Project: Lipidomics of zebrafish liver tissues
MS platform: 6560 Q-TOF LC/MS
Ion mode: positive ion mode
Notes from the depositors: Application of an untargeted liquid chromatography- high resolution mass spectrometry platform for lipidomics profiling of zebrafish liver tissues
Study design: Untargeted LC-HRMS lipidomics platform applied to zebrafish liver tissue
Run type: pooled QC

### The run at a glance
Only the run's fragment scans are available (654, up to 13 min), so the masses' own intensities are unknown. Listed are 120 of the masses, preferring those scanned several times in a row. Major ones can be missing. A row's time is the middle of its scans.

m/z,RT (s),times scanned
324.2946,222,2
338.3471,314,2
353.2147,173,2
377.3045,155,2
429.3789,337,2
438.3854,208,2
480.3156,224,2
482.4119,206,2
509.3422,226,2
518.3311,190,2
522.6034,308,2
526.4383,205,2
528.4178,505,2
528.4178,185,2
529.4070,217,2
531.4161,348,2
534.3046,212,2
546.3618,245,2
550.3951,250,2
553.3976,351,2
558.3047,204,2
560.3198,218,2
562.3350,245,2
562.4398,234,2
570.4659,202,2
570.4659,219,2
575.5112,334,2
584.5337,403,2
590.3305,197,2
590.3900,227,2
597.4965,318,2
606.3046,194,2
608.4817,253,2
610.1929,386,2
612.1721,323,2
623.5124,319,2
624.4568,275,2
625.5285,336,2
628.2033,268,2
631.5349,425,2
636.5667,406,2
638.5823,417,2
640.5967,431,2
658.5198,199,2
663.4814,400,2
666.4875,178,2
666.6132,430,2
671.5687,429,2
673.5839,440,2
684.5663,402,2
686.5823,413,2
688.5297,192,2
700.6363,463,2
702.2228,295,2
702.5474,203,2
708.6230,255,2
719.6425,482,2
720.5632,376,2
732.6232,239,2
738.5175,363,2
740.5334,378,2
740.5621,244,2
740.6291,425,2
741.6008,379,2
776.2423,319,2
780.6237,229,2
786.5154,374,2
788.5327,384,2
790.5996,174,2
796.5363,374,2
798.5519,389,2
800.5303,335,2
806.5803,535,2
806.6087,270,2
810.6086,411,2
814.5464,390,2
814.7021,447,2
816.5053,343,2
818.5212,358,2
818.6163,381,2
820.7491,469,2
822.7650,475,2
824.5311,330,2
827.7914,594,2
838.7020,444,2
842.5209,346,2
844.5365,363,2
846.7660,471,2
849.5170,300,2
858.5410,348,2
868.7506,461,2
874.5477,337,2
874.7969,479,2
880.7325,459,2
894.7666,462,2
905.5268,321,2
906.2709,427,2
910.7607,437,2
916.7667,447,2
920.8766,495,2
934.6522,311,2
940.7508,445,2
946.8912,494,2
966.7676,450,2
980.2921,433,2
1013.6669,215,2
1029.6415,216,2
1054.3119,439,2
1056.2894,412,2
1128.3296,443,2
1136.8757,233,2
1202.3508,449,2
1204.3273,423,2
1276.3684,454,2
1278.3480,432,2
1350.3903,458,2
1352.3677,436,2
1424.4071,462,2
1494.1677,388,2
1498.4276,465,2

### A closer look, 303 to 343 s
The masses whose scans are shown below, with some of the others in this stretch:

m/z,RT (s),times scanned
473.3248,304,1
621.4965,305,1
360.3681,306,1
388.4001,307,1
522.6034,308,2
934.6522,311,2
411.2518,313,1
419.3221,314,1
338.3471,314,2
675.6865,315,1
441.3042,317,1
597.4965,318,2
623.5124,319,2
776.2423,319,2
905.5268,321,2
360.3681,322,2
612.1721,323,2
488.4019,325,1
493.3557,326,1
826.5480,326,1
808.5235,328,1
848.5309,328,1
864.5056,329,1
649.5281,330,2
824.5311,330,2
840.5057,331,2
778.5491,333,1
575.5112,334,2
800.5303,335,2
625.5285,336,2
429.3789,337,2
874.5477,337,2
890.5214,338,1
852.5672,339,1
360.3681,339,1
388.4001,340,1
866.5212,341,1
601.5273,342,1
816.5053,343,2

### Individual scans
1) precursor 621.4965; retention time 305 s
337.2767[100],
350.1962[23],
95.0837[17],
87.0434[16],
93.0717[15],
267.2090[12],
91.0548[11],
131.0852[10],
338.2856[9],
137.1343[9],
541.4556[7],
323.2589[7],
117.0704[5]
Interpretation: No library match. No confident formula. By mass alone: 131.0852 C10H11+, 91.0548 C7H7+, 87.0434 C4H7O2+.

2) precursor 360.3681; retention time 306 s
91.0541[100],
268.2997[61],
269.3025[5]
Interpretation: [M]+ of C25H46N: Cetalkonium, CCCCCCCCCCCCCCCC[N+](C)(C)Cc1ccccc1, or an isomer much like it.
Peaks: 268.2997 = C18H38N+ | 91.0541 = C7H7+
Chance of each structure for C25H46N [M]+: Cetalkonium, CCCCCCCCCCCCCCCC[N+](C)(C)Cc1ccccc1, p=48% | something else, p=52%

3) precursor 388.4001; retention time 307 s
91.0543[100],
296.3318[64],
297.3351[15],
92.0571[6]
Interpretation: [M]+ of C27H50N: N-Benzyldimethylstearyl ammonium, CCCCCCCCCCCCCCCCCC[N+](C)(C)Cc1ccccc1, or an isomer much like it.
Peaks: 296.3318 = C20H42N+ | 91.0543 = C7H7+

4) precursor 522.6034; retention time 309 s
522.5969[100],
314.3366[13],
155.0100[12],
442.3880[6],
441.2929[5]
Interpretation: Ion formula probably C36H76N+.

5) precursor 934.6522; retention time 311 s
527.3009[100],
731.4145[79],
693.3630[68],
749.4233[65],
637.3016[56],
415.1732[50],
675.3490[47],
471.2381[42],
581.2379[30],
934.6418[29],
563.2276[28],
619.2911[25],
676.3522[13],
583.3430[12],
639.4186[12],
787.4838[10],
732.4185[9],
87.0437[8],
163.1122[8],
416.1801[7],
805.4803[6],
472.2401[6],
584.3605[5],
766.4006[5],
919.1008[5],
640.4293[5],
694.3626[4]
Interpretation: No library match. No confident formula. By mass alone: 163.1122 C11H15O+, 87.0437 C4H7O2+.

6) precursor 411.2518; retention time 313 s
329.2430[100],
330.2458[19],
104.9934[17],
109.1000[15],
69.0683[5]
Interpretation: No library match. Candidate ion formulas, none certain: C21H35N2O6+, score 0.25.

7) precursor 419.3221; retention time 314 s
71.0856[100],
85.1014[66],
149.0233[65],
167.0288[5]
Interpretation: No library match. Candidate ion formulas, none certain: C23H47O4S+, score 0.34. By mass alone: 85.1014 C6H13+, 71.0856 C5H11+.

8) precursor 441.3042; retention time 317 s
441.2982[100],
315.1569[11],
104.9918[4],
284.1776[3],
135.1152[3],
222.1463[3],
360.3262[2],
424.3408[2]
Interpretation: Ion formula probably C28H41O4+.
Peaks: 441.2982 = C28H41O4+ precursor | 315.1569 = C19H23O4+ | 284.1776 = C19H24O2+•

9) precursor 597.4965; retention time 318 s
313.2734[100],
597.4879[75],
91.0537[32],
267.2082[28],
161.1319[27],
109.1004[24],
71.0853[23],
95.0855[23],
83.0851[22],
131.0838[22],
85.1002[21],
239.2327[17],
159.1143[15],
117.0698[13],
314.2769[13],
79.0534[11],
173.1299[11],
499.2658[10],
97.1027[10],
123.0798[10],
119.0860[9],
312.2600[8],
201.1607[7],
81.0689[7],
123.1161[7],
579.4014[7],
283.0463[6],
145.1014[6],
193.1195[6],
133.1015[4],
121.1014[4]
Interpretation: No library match. No confident formula. By mass alone: 161.1319 C12H17+, 145.1014 C11H13+, 123.1161 C9H15+, 119.0860 C9H11+, 117.0698 C9H9+, 109.1004 C8H13+, 95.0855 C7H11+, 91.0537 C7H7+, 85.1002 C6H13+, 83.0851 C6H11+, 79.0534 C6H7+, 71.0853 C5H11+. Possible markers: 91.0537 (benzyl or tropylium).

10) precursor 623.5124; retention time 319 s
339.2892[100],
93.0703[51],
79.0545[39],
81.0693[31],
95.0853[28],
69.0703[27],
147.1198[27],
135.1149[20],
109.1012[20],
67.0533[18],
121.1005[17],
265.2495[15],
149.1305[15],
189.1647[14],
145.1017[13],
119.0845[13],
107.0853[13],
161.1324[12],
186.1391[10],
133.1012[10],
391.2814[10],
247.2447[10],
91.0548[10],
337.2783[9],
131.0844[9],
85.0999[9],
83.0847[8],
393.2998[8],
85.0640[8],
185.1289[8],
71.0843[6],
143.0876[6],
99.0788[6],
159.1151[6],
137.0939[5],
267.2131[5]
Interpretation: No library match. No confident formula. By mass alone: 161.1324 C12H17+, 145.1017 C11H13+, 133.1012 C10H13+, 121.1005 C9H13+, 109.1012 C8H13+, 107.0853 C8H11+, 95.0853 C7H11+, 93.0703 C7H9+, 91.0548 C7H7+, 83.0847 C6H11+, 81.0693 C6H9+, 79.0545 C6H7+, 69.0703 C5H9+.

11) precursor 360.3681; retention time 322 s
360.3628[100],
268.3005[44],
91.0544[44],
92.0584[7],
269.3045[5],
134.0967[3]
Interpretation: [M]+ of C25H46N: Cetalkonium, CCCCCCCCCCCCCCCC[N+](C)(C)Cc1ccccc1, or an isomer much like it. Likely class: Benzene and substituted derivatives.
Peaks: 360.3628 = C25H46N+ precursor | 268.3005 = C18H38N+ | 134.0967 = C9H12N+ | 91.0544 = C7H7+
Chance of each structure for C25H46N [M]+: Cetalkonium, CCCCCCCCCCCCCCCC[N+](C)(C)Cc1ccccc1, p=48% | something else, p=52%

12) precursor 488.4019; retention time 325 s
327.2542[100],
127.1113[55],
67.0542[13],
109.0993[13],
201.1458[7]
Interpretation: Ion formula probably C27H54NO6+.
Peaks: 327.2542 = C19H35O4+ | 127.1113 = C8H15O+ | 67.0542 = C5H7+

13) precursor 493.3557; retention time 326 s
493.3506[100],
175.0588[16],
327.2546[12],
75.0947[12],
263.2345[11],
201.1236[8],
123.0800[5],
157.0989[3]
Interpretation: Ion formula probably C27H50NaO6+.
Peaks: 493.3506 = C27H50NaO6+ precursor | 327.2546 = C19H35O4+ | 263.2345 = C16H32NaO+ | 201.1236 = C12H18NaO+ | 175.0588 = C7H11O5+ | 123.0800 = C8H11O+

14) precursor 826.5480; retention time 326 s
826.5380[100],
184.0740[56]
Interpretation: Probably PC 40:10, C48H76NO8P, as [M+H]+.
Peaks: 826.5380 = C48H77NO8P+ precursor | 184.0740 = C5H15NO4P+

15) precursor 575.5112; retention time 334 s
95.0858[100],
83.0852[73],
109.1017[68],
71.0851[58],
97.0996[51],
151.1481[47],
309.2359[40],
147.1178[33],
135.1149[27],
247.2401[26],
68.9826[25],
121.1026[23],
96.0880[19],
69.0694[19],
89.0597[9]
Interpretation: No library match. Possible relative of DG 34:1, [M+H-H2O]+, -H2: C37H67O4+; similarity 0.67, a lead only. Candidate ion formulas, none certain: C37H67O4+, score 0.20. By mass alone: 151.1481 C11H19+, 147.1178 C11H15+, 109.1017 C8H13+, 95.0858 C7H11+, 89.0597 C4H9O2+, 83.0852 C6H11+, 71.0851 C5H11+, 69.0694 C5H9+.

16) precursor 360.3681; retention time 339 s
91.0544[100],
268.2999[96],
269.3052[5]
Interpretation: [M]+ of C25H46N: Cetalkonium, CCCCCCCCCCCCCCCC[N+](C)(C)Cc1ccccc1, or an isomer much like it.
Peaks: 268.2999 = C18H38N+ | 91.0544 = C7H7+
Chance of each structure for C25H46N [M]+: Cetalkonium, CCCCCCCCCCCCCCCC[N+](C)(C)Cc1ccccc1, p=48% | something else, p=52%

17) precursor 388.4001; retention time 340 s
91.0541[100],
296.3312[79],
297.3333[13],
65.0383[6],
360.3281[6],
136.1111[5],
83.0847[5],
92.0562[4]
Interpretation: [M]+ of C27H50N: N-Benzyldimethylstearyl ammonium, CCCCCCCCCCCCCCCCCC[N+](C)(C)Cc1ccccc1, or an isomer much like it.
Peaks: 296.3312 = C20H42N+ | 136.1111 = C9H14N+ | 91.0541 = C7H7+ | 83.0847 = C6H11+ | 65.0383 = C5H5+

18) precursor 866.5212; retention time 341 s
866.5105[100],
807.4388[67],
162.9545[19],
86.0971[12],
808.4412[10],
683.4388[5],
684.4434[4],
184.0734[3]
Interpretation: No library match. No confident formula. Neutral losses: C3H9N to 807.4388. By mass alone: 86.0971 C5H12N+.

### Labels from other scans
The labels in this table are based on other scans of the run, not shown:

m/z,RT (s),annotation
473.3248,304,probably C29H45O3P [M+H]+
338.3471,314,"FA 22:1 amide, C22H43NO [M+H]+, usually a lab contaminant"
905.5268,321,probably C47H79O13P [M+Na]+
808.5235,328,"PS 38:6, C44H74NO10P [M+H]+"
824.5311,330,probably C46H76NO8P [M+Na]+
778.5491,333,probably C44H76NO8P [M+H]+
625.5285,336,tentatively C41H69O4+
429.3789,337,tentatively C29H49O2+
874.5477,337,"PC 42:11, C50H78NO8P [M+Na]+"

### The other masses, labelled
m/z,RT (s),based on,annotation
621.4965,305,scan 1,unlabelled
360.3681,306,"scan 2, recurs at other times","Cetalkonium or an isomer, C25H46N [M]+, usually a lab contaminant (perhaps background, or a peak's tail)"
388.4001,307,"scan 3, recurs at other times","N-Benzyldimethylstearyl ammonium or an isomer, C27H50N [M]+, usually a lab contaminant (perhaps background, or a peak's tail)"
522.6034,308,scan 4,tentatively C36H76N+
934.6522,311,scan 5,unlabelled
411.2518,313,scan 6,unlabelled
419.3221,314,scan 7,unlabelled
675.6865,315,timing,"probably [2M+H]+ of the molecule that gives 338.3471 (FA 22:1 amide), usually a lab contaminant"
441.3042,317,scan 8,tentatively C28H41O4+
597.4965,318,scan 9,unlabelled
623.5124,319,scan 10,unlabelled
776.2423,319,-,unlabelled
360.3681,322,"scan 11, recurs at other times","Cetalkonium or an isomer, C25H46N [M]+, usually a lab contaminant (perhaps background, or a peak's tail)"
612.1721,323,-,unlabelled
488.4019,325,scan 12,tentatively C27H54NO6+
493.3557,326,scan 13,tentatively C27H50NaO6+
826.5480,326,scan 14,"likely PC 40:10, C48H76NO8P [M+H]+"
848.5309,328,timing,probably [M+Na]+ of the molecule that gives 826.5480 (likely PC 40:10)
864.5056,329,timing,probably [M+K]+ of the molecule that gives 826.5480 (likely PC 40:10)
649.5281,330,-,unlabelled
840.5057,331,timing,probably [M+K]+ of the molecule that gives 824.5311 (C46H76NO8P)
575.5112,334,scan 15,unlabelled
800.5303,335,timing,probably [M+Na]+ of the molecule that gives 778.5491 (C44H76NO8P)
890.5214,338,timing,probably [M+K]+ of the molecule that gives 874.5477 (PC 42:11)
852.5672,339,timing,probably [M+H]+ of the molecule that gives 874.5477 (PC 42:11)
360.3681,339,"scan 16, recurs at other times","Cetalkonium or an isomer, C25H46N [M]+, usually a lab contaminant (perhaps background, or a peak's tail)"
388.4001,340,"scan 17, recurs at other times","N-Benzyldimethylstearyl ammonium or an isomer, C27H50N [M]+, usually a lab contaminant (perhaps background, or a peak's tail)"
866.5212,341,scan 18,unlabelled
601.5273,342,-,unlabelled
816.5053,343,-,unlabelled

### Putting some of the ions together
- At 314 s, 2 masses probably come from one molecule, FA 22:1 amide (C22H43NO), usually a lab contaminant: 338.3471 [M+H]+ and 675.6865 [2M+H]+.
- At 326 s, 3 masses probably come from one molecule, likely PC 40:10 (C48H76NO8P): 826.5480 [M+H]+, 848.5309 [M+Na]+ and 864.5056 [M+K]+.
- At 330 s, 2 masses probably come from one molecule, C46H76NO8P: 824.5311 [M+Na]+ and 840.5057 [M+K]+.
- At 333 s, 2 masses probably come from one molecule, C44H76NO8P: 778.5491 [M+H]+ and 800.5303 [M+Na]+.
- At 337 s, 3 masses probably come from one molecule, PC 42:11 (C50H78NO8P): 874.5477 [M+Na]+, 852.5672 [M+H]+ and 890.5214 [M+K]+.